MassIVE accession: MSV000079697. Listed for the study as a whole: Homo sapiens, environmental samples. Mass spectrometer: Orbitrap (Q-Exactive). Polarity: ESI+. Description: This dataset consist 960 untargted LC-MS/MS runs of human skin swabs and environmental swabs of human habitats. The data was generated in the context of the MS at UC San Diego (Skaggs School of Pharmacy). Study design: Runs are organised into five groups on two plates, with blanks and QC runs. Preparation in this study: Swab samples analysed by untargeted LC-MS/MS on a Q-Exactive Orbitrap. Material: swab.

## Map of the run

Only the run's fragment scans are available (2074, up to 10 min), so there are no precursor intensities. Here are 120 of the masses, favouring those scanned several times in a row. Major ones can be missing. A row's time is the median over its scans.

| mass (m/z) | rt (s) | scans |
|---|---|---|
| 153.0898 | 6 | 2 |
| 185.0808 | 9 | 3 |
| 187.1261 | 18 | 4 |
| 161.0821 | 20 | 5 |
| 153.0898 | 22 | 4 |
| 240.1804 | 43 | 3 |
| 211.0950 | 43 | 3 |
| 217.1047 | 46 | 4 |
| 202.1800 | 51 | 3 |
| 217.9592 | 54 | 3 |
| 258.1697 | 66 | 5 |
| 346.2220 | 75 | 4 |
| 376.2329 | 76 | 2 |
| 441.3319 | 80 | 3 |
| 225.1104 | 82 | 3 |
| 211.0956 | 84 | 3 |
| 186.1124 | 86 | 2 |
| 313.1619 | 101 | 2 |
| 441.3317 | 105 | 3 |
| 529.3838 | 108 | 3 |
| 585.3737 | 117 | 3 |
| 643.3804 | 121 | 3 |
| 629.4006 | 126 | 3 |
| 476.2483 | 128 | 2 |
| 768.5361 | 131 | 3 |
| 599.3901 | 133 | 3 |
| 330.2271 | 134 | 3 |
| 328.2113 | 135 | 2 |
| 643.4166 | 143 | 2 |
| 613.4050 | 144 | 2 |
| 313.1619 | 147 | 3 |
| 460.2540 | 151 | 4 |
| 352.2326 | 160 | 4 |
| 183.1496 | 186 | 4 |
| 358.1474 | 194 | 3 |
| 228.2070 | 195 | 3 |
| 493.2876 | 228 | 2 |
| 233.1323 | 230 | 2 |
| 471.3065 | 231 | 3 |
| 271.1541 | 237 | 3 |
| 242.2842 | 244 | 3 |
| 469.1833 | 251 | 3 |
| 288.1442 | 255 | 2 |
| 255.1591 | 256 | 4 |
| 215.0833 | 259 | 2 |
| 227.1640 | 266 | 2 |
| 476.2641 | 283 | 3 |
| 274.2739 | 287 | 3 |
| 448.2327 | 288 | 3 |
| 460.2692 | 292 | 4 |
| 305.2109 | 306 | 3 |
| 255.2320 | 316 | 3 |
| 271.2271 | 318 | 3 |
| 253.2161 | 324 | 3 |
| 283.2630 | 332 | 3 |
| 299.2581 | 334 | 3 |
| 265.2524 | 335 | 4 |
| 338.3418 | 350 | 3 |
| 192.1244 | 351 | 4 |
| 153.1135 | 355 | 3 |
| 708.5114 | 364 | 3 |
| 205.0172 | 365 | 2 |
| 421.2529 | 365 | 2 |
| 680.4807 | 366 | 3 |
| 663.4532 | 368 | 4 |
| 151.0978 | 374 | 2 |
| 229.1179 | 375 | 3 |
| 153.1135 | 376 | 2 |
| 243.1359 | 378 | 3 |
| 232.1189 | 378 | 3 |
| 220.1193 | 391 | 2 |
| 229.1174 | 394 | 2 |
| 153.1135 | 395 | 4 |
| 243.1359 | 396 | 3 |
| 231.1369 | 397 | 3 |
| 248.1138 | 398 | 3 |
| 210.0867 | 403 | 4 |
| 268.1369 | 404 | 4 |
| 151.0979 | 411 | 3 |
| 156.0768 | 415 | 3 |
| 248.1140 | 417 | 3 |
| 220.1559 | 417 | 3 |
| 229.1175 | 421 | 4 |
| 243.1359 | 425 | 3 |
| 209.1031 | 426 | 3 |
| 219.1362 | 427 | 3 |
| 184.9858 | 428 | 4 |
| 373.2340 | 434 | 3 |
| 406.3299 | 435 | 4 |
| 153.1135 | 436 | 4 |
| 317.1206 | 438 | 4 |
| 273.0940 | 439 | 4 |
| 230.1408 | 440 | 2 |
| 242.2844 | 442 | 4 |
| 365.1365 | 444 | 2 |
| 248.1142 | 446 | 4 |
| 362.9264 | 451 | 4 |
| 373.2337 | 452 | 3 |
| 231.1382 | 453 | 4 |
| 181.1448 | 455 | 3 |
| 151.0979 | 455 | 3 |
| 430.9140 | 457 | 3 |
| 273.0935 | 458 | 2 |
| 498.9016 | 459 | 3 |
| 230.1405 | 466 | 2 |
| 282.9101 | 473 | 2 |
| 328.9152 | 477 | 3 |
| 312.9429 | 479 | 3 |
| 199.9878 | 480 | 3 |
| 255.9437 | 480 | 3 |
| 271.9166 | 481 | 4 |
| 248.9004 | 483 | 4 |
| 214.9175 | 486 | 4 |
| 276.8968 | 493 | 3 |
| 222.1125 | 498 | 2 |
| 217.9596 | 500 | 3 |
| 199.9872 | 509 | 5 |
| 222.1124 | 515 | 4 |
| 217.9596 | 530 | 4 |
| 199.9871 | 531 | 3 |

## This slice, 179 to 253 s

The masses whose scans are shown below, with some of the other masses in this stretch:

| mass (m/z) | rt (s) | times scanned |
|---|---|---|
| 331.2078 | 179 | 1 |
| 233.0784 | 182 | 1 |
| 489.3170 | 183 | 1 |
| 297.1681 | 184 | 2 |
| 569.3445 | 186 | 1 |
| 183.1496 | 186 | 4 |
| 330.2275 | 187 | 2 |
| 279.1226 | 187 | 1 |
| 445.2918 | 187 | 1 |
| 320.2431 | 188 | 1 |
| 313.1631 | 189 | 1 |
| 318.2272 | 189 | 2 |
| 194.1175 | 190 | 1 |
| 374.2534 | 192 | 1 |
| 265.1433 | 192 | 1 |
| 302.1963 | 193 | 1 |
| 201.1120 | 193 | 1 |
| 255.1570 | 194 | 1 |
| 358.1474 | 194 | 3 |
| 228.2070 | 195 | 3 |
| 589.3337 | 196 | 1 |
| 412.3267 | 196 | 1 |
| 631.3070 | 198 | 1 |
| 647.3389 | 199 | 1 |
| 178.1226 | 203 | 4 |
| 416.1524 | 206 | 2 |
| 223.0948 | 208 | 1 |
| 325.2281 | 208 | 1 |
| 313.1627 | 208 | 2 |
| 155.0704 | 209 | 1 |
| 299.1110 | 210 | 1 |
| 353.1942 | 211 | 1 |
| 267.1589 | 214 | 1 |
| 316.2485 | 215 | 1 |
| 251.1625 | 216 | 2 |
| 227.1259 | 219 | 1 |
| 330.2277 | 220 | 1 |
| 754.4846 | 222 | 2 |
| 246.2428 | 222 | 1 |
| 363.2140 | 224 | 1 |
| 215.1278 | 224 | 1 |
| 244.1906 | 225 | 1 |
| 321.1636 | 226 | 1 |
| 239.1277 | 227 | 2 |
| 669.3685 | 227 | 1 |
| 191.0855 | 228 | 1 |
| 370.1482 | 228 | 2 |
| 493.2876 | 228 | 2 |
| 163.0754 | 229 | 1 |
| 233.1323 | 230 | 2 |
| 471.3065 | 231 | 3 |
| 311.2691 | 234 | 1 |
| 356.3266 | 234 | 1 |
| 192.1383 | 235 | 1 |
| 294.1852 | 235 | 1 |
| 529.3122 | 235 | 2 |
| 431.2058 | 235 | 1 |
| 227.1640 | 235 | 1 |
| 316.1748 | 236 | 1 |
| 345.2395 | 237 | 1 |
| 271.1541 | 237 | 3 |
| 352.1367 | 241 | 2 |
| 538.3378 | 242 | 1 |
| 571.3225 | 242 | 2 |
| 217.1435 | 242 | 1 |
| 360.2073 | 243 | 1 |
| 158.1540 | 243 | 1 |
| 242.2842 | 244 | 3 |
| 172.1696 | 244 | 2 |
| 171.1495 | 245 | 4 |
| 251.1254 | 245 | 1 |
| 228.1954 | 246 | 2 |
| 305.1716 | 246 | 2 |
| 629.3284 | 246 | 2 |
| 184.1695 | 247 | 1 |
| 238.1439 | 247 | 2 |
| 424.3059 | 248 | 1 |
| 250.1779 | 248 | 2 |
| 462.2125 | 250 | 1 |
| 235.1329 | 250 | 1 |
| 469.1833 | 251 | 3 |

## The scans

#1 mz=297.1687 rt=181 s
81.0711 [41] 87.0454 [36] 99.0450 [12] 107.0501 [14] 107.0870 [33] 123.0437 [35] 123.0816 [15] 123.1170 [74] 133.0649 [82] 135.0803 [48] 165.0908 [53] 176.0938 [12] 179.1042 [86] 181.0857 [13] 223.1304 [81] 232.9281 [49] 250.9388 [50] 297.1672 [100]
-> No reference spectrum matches. No formula scored well. Low-mass fragments fit 107.0501 C7H7O+, 99.0450 C5H7O2+.

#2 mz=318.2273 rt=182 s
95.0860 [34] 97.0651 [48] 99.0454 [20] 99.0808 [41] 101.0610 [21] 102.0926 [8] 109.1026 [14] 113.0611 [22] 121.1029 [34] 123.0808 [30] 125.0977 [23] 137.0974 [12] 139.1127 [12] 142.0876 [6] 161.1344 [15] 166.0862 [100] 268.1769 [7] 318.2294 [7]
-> Likely formula C16H31NO5 ([M+H]+, ion C16H32NO5+). Estimated probability 0.91. Likely class: Carboxylic acids and derivatives. This scan alone may not settle the call.
Fragment ions:
- 95.0860 = C7H11+
- 97.0651 = C6H9O+
- 99.0808 = C6H11O+
- 102.0926 = C5H12NO+
- 123.0808 = C8H11O+
- 137.0974 = C9H13O+
- 139.1127 = C9H15O+ (loss of C7H17NO4)
- 142.0876 = C7H12NO2+ (loss of C9H20O3)
- 166.0862 = C9H12NO2+
- 318.2294 = C16H32NO5+ precursor

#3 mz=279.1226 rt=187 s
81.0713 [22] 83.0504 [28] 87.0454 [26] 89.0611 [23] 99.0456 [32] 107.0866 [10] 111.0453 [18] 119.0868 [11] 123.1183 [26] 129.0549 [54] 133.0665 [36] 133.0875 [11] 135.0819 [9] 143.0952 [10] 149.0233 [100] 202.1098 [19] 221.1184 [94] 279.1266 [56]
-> Likely formula C15H18O5 ([M+H]+, ion C15H19O5+). Estimated probability 0.74.
Fragment ions:
- 107.0866 = C8H11+ (loss of C7H8O5)
- 111.0453 = C6H7O2+ (loss of C9H12O3)
- 119.0868 = C9H11+ (loss of C6H8O5)
- 129.0549 = C6H9O3+ (loss of C9H10O2)
- 149.0233 = C8H5O3+ (loss of C7H14O2)
- 221.1184 = C13H17O3+ (loss of C2H2O2)
- 279.1266 = C15H19O5+ precursor

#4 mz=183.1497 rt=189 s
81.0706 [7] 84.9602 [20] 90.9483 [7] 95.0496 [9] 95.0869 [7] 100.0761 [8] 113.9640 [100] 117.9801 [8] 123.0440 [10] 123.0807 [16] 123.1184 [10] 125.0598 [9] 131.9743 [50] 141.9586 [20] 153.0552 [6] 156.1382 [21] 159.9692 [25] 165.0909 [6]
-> Tentative composition C10H19N2O+. This scan alone may not settle the call. Some main peaks are unassigned, so the spectrum may be mixed.

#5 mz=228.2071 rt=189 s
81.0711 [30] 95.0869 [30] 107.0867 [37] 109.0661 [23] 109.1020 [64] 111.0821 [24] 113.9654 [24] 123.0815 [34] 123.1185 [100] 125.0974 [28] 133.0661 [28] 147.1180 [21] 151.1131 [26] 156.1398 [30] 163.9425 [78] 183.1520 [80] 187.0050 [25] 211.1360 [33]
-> Tentative composition C12H26N3O+. This scan alone may not settle the call.

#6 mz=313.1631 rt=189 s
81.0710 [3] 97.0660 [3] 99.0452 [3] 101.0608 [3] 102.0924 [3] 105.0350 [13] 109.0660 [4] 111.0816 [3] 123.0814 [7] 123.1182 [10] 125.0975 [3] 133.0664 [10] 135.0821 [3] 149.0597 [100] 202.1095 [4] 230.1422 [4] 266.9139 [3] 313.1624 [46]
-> Tentative composition C16H25O6+. This scan alone may not settle the call. Estimated probability 0.58.
Fragment ions:
- 123.0814 = C8H11O+ (loss of C8H14O5)
- 149.0597 = C9H9O2+ (loss of C7H16O4)
- 313.1624 = C16H25O6+ precursor

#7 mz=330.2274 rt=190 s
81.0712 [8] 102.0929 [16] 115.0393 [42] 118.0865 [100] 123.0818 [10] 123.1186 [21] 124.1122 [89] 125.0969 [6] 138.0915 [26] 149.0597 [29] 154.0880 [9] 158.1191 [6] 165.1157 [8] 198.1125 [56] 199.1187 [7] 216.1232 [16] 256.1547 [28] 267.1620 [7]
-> Tentative composition C17H32NO5+. This scan alone may not settle the call. Estimated probability 0.70.
Fragment ions:
- 115.0393 = C5H7O3+
- 118.0865 = C5H12NO2+
- 123.0818 = C8H11O+
- 124.1122 = C8H14N+
- 125.0969 = C8H13O+
- 138.0915 = C8H12NO+ (loss of C9H20O4)
- 149.0597 = C9H9O2+
- 198.1125 = C10H16NO3+ (loss of C7H16O2)
- 216.1232 = C10H18NO4+ (loss of C7H14O)
- 256.1547 = C13H22NO4+ (loss of C4H10O)

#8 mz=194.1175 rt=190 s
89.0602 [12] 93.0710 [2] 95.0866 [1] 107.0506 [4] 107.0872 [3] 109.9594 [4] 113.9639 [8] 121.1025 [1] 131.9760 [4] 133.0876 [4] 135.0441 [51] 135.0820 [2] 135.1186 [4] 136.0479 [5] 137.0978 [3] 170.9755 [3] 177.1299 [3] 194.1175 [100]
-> Ion formula C11H16NO2+; adduct and structure open. This scan alone may not settle the call. Estimated probability 0.98.
Fragment ions:
- 135.0441 = C8H7O2+ (loss of C3H9N)
- 194.1175 = C11H16NO2+ precursor

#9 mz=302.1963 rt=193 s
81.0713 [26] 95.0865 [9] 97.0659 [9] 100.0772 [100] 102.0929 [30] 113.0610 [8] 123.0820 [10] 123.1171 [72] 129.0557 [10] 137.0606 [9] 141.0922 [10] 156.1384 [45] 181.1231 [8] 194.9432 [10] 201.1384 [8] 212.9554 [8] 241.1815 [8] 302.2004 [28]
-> Tentative composition C15H28NO5+.

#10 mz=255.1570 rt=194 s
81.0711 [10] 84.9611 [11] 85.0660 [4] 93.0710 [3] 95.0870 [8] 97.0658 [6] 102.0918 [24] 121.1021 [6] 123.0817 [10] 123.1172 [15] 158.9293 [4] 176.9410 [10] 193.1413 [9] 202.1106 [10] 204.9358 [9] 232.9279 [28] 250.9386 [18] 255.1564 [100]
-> Tentative composition C12H24NaO4+. This ion alone may not settle the call.

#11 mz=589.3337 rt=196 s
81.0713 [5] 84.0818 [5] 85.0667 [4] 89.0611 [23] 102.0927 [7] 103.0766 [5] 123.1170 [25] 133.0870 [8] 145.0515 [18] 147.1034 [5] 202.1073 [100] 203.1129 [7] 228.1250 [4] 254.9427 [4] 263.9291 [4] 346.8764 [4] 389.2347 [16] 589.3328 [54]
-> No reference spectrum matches. No formula scored well. Low-mass fragments fit 133.0870 C6H13O3+.

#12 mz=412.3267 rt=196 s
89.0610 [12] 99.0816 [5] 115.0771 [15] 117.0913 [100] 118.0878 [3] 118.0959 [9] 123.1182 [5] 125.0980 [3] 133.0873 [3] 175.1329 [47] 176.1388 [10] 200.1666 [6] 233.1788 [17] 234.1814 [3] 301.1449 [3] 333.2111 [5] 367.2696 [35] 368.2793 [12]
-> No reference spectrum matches. No formula scored well. Precursor loses C2H7N to 367.2696. Low-mass fragments fit 117.0913 C6H13O2+.

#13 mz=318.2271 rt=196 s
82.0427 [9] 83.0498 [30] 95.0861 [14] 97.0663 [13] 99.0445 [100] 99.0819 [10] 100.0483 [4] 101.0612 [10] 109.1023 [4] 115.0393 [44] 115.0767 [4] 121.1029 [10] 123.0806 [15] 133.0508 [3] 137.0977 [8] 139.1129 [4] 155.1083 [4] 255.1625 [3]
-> Ion formula C16H32NO5+; adduct and structure open. Estimated probability 0.96. Likely class: Carboxylic acids and derivatives. This scan alone may not settle the call.
Fragment ions:
- 83.0498 = C5H7O+
- 95.0861 = C7H11+
- 99.0445 = C5H7O2+
- 115.0393 = C5H7O3+
- 123.0806 = C8H11O+

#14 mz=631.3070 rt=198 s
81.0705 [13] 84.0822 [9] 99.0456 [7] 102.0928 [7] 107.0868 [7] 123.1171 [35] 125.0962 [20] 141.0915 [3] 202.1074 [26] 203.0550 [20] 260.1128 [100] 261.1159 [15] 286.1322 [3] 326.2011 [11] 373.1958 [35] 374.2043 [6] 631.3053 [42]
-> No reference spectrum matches. No formula scored well. Low-mass fragments fit 81.0705 C6H9+.

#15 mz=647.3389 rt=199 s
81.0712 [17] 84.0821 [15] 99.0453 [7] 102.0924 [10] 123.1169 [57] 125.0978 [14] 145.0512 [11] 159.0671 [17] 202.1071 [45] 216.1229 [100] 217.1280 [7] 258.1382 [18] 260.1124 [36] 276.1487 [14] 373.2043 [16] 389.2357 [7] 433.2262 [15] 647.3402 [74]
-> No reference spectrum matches. No formula scored well. Low-mass fragments fit 159.0671 C8H7N4+, 145.0512 C7H5N4+.

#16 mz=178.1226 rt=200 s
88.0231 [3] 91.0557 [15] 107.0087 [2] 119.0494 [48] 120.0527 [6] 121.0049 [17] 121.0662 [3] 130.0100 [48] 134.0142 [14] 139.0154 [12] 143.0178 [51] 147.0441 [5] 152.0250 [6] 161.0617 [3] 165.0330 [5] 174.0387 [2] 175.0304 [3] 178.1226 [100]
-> Tentative composition C11H16NO+.

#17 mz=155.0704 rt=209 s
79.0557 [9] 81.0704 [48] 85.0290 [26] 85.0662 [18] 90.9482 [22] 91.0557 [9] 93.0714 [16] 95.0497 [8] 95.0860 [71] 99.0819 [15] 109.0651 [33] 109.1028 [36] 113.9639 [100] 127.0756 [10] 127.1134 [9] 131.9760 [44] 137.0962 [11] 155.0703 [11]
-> Ion formula C8H11O3+; adduct and structure open. May be an in-source fragment. Some main peaks are unassigned, so the spectrum may be mixed.

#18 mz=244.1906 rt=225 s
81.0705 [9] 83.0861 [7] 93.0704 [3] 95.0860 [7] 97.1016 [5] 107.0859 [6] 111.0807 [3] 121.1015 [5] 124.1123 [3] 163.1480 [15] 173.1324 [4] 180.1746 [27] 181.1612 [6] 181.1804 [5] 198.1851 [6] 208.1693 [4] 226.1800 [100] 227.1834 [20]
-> Likely formula C13H25NO3 ([M+H]+, ion C13H26NO3+). Estimated probability 0.97. Likely class: Fatty Acyls.
Candidates for C13H25NO3 [M+H]+, with the chance of each:
- 13-amino-13-oxotridecanoic acid, NC(=O)CCCCCCCCCCCC(=O)O (in silico) (0.21)
- other (0.79)
Fragment ions:
- 81.0705 = C6H9+ (loss of C7H17NO3)
- 83.0861 = C6H11+ (loss of C7H15NO3)
- 95.0860 = C7H11+ (loss of C6H15NO3)
- 97.1016 = C7H13+ (loss of C6H13NO3)
- 107.0859 = C8H11+
- 121.1015 = C9H13+
- 163.1480 = C12H19+
- 173.1324 = C13H17+
- 180.1746 = C12H22N+ (loss of CH2O2 + H2O)
- 198.1851 = C12H24NO+ (loss of CH2O2)
- 208.1693 = C13H22NO+ (loss of 2 H2O)
- 226.1800 = C13H24NO2+ (loss of H2O)

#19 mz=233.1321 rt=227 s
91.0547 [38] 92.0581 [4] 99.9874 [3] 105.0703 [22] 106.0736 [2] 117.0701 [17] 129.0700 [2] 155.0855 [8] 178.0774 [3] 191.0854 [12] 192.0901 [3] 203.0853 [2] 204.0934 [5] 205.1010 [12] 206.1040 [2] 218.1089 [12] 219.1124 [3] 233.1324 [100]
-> Ion formula C18H17+; adduct and structure open. Estimated probability 1.00.
Fragment ions:
- 91.0547 = C7H7+ (loss of C11H10)
- 105.0703 = C8H9+ (loss of C10H8)
- 117.0701 = C9H9+ (loss of C9H8)
- 129.0700 = C10H9+ (loss of C8H8)
- 155.0855 = C12H11+ (loss of C6H6)
- 191.0854 = C15H11+ (loss of C3H6)
- 203.0853 = C16H11+ (loss of C2H6)
- 204.0934 = C16H12+•
- 205.1010 = C16H13+ (loss of C2H4)
- 218.1089 = C17H14+•
- 233.1324 = C18H17+ precursor

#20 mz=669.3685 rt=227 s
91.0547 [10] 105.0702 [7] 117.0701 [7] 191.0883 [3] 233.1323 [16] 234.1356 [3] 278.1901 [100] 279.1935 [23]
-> Ion formula C42H50N2NaO4+; adduct and structure open. Estimated probability 0.91.
Candidates for C21H25NO2 [2M+Na]+, with the chance of each:
- CN(C)CCCC1(OC=O)c2ccccc2CCc2ccccc21 (in silico) (0.15)
- other (0.85)
Fragment ions:
- 91.0547 = C7H7+
- 105.0702 = C8H9+
- 117.0701 = C9H9+
- 233.1323 = C18H17+
- 278.1901 = C20H24N+

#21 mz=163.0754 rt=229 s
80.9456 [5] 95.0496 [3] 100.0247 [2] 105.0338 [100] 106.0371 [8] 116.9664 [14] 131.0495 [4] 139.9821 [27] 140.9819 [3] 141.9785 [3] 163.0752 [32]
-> Ion formula C10H11O2+; adduct and structure open. Estimated probability 0.94.
Fragment ions:
- 105.0338 = C7H5O+ (loss of C3H6O)
- 163.0752 = C10H11O2+ precursor

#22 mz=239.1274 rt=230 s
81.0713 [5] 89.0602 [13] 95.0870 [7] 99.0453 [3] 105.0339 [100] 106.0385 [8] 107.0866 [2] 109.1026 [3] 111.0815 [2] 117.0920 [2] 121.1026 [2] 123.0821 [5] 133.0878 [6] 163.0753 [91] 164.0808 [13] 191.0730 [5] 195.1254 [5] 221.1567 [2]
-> Likely formula C13H18O4 ([M+H]+, ion C13H19O4+). Estimated probability 0.93. Likely class: Benzene and substituted derivatives.
Fragment ions:
- 89.0602 = C4H9O2+ (loss of C9H10O2)
- 105.0339 = C7H5O+ (loss of C6H14O3)
- 163.0753 = C10H11O2+ (loss of C3H8O2)

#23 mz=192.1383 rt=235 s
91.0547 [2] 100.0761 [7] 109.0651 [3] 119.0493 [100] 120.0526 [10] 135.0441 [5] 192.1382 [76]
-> Ion formula C12H18NO+; adduct and structure open. Estimated probability 1.00. Likely class: Benzene and substituted derivatives.
Fragment ions:
- 100.0761 = C5H10NO+ (loss of C7H8)
- 119.0493 = C8H7O+ (loss of C4H11N)
- 192.1382 = C12H18NO+ precursor

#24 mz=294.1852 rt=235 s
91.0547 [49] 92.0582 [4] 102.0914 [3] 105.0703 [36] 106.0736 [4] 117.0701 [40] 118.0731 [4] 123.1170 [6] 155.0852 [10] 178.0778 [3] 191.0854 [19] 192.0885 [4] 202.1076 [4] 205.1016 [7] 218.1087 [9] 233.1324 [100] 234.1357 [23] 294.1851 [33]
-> Ion formula C20H24NO+; adduct and structure open. Estimated probability 1.00. Likely class: Dibenzocycloheptenes.
Fragment ions:
- 91.0547 = C7H7+
- 105.0703 = C8H9+ (loss of C12H15NO)
- 117.0701 = C9H9+ (loss of C11H15NO)
- 155.0852 = C12H11+ (loss of C8H13NO)
- 191.0854 = C15H11+ (loss of C5H13NO)
- 205.1016 = C16H13+ (loss of C4H11NO)
- 233.1324 = C18H17+ (loss of C2H7NO)
- 294.1851 = C20H24NO+ precursor

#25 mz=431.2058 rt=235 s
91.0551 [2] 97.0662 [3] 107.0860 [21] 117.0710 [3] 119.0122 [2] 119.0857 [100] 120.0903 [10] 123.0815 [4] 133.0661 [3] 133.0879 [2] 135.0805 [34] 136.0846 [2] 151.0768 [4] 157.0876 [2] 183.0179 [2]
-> Ion formula C24H31O7+; adduct and structure open. Estimated probability 0.98.
Fragment ions:
- 107.0860 = C8H11+
- 119.0857 = C9H11+
- 123.0815 = C8H11O+
- 135.0805 = C9H11O+
- 151.0768 = C9H11O2+

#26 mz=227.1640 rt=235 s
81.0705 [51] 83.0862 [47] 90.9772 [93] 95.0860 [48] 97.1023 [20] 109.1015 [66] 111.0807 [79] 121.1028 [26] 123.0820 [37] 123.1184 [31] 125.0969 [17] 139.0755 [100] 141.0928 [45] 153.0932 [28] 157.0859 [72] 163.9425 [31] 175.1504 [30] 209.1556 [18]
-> Likely formula C13H22O3 ([M+H]+, ion C13H23O3+). Estimated probability 0.95.
Fragment ions:
- 81.0705 = C6H9+ (loss of C7H14O3)
- 83.0862 = C6H11+ (loss of C7H12O3)
- 95.0860 = C7H11+ (loss of C6H12O3)
- 97.1023 = C7H13+ (loss of C6H10O3)
- 109.1015 = C8H13+ (loss of C5H10O3)
- 111.0807 = C7H11O+ (loss of C6H12O2)
- 125.0969 = C8H13O+ (loss of C5H10O2)
- 139.0755 = C8H11O2+ (loss of C5H12O)
- 157.0859 = C8H13O3+ (loss of C5H10)

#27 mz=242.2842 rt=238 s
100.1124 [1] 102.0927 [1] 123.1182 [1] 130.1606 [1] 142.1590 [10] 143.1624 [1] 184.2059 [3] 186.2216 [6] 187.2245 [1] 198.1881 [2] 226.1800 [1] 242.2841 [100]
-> C16H36N, seen as [M]+; assigned to Tetrabutylammonium, CCCC[N+](CCCC)(CCCC)CCCC. Estimated probability 0.95. Likely class: Organonitrogen compounds.
Candidates for C16H36N [M]+, with the chance of each:
- Tetrabutylammonium, CCCC[N+](CCCC)(CCCC)CCCC (0.95)
- other (0.05)
Fragment ions:
- 100.1124 = C6H14N+ (loss of C10H22)
- 142.1590 = C9H20N+ (loss of C7H16)
- 184.2059 = C12H26N+ (loss of C4H10)
- 186.2216 = C12H28N+ (loss of C4H8)
- 242.2841 = C16H36N+ precursor

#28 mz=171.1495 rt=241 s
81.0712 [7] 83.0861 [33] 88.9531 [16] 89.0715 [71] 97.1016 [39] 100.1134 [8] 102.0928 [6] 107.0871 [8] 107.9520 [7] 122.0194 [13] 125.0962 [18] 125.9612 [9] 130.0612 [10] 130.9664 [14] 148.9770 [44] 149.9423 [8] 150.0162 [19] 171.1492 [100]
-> Likely formula C9H18N2O ([M+H]+, ion C9H19N2O+). Estimated probability 0.92.
Candidates for C9H18N2O [M+H]+, with the chance of each:
- 1-Cyclohexyl-3-ethylurea, CCNC(=O)NC1CCCCC1 (0.13)
- other (0.87)
Fragment ions:
- 83.0861 = C6H11+ (loss of C3H8N2O)
- 89.0715 = C3H9N2O+ (loss of C6H10)
- 97.1016 = C7H13+ (loss of C2H6N2O)
- 125.0962 = C8H13O+ (loss of CH6N2)
- 171.1492 = C9H19N2O+ precursor

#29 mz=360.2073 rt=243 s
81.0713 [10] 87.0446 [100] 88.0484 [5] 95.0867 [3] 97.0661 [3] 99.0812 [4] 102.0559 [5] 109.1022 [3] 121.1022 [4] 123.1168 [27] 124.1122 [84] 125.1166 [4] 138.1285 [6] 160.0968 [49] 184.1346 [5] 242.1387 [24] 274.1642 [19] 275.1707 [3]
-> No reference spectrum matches. No formula scored well. Low-mass fragments fit 138.1285 C9H16N+, 124.1122 C8H14N+, 102.0559 C4H8NO2+, 87.0446 C4H7O2+.

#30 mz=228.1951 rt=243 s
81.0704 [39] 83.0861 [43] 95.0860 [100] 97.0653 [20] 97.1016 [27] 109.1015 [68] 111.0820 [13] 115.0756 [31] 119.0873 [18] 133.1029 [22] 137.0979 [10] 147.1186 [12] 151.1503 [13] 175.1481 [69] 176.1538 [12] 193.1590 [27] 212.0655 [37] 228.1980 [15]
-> Ion formula C13H26NO2+; adduct and structure open. Estimated probability 1.00. Likely class: Fatty Acyls.
Fragment ions:
- 81.0704 = C6H9+ (loss of C7H17NO2)
- 83.0861 = C6H11+ (loss of C7H15NO2)
- 95.0860 = C7H11+ (loss of C6H15NO2)
- 97.0653 = C6H9O+ (loss of C7H17NO)
- 97.1016 = C7H13+ (loss of C6H13NO2)
- 109.1015 = C8H13+ (loss of C5H13NO2)
- 115.0756 = C6H11O2+ (loss of C7H15N)
- 175.1481 = C13H19+ (loss of 2 H2O + NH3)
- 193.1590 = C13H21O+ (loss of H2O + NH3)
- 228.1980 = C13H26NO2+ precursor

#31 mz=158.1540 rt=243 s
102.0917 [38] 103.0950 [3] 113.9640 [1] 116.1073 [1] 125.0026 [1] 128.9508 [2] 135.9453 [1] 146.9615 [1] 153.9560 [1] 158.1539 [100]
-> Likely formula C9H19NO ([M+H]+, ion C9H20NO+). Estimated probability 0.96.
Fragment ions:
- 102.0917 = C5H12NO+ (loss of C4H8)
- 158.1539 = C9H20NO+ precursor

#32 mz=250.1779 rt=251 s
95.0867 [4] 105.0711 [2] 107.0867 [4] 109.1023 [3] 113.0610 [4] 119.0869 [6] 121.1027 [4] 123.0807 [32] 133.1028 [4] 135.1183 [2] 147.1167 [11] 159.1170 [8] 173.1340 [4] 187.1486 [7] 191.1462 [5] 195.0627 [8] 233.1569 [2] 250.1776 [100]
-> Tentatively 13-aminotridec-8-enoic acid, NCCCCC=CCCCCCCC(=O)O or a related isomer (C13H25NO2, [M+Na]+). Estimated probability 0.62. Likely class: Fatty Acyls. This ion alone may not settle the call.
Fragment ions:
- 95.0867 = C7H11+ (loss of C6H14NNaO2)
- 105.0711 = C8H9+
- 107.0867 = C8H11+
- 109.1023 = C8H13+ (loss of C5H12NNaO2)
- 113.0610 = C6H9O2+ (loss of C7H16NNa)
- 123.0807 = C8H11O+
- 147.1167 = C11H15+
- 159.1170 = C12H15+
- 173.1340 = C13H17+
- 250.1776 = C13H25NNaO2+ precursor

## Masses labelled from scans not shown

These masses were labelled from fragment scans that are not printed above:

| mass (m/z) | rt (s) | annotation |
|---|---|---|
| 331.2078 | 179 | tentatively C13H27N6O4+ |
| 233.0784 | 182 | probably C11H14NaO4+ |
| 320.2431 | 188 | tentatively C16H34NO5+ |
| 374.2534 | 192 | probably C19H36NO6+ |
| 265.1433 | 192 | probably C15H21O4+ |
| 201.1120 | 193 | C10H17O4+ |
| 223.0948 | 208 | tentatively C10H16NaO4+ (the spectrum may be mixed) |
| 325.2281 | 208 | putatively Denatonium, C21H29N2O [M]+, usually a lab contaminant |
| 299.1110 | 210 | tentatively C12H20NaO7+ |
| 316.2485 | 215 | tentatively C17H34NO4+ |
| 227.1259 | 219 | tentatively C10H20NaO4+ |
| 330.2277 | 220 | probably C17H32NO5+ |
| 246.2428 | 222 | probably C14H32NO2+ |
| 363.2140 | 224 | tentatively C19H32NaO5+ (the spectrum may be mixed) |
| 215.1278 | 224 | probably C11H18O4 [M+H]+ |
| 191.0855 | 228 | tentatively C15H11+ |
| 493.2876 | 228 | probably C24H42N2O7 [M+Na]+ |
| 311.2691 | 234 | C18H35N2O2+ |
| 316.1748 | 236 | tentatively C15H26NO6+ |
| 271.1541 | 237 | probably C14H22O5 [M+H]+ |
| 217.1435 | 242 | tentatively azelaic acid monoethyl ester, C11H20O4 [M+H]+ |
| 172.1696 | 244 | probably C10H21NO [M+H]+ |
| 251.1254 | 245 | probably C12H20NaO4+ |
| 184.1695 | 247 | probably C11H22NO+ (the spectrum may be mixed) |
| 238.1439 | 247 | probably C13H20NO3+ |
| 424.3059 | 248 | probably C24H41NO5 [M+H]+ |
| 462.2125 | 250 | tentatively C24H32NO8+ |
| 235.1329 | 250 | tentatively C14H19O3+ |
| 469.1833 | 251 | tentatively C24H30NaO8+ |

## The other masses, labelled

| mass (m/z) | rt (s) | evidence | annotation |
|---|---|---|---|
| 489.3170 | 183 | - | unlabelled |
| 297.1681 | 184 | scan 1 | unlabelled |
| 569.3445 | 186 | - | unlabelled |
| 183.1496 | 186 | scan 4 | tentatively C10H19N2O+ (the spectrum may be mixed) |
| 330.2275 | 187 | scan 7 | tentatively C17H32NO5+ |
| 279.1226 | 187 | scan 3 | probably C15H18O5 [M+H]+ |
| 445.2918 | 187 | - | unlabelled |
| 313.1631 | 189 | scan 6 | tentatively C16H25O6+ |
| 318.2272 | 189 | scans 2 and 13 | probably C16H31NO5 [M+H]+ |
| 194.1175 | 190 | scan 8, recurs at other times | probably C11H16NO2+ (perhaps background, or a peak's tail) |
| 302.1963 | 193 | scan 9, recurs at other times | tentatively C15H28NO5+ (perhaps background, or a peak's tail) |
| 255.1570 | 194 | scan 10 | tentatively C12H24NaO4+ |
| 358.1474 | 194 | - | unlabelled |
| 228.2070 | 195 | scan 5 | tentatively C12H26N3O+ |
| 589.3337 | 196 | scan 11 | unlabelled |
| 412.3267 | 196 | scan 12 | unlabelled |
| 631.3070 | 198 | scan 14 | unlabelled |
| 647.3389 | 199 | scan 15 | unlabelled |
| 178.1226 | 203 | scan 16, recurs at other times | tentatively C11H16NO+ (perhaps background, or a peak's tail) |
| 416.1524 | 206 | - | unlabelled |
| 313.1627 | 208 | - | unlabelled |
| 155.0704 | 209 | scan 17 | probably C8H11O3+ (the spectrum may be mixed) |
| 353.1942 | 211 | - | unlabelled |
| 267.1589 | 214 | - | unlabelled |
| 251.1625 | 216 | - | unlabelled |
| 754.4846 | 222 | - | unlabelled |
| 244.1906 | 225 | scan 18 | probably C13H25NO3 [M+H]+ |
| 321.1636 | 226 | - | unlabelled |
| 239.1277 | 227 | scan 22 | probably C13H18O4 [M+H]+ |
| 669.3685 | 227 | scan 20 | C42H50N2NaO4+ |
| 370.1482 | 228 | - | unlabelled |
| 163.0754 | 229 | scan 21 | C10H11O2+ |
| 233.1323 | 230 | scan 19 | C18H17+ |
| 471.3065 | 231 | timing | probably [M+H]+ of the molecule that gives 493.2876 (C24H42N2O7) |
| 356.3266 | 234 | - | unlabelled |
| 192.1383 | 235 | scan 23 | C12H18NO+ |
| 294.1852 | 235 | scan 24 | C20H24NO+ |
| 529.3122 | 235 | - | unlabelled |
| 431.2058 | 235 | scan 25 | C24H31O7+ |
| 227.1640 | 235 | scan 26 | probably C13H22O3 [M+H]+ |
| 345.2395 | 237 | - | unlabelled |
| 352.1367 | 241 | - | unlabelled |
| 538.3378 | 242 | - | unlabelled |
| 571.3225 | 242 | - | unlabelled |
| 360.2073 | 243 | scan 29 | unlabelled |
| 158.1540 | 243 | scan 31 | probably C9H19NO [M+H]+ |
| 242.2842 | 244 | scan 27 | Tetrabutylammonium, C16H36N [M]+, usually a lab contaminant |
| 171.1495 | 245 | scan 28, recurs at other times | probably C9H18N2O [M+H]+ (perhaps background, or a peak's tail) |
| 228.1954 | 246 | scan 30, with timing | probably [M+H]+ of the molecule that gives 250.1779 (tentatively 13-aminotridec-8-enoic acid or an isomer) |
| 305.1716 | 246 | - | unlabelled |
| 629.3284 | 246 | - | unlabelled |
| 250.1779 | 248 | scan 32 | tentatively 13-aminotridec-8-enoic acid or an isomer, C13H25NO2 [M+Na]+ |

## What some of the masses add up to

- At 228 s, 2 masses probably come from one molecule, C24H42N2O7: 493.2876 [M+Na]+ and 471.3065 [M+H]+.
- At 248 s, 2 masses probably come from one molecule, tentatively 13-aminotridec-8-enoic acid or an isomer (C13H25NO2): 250.1779 [M+Na]+ and 228.1954 [M+H]+.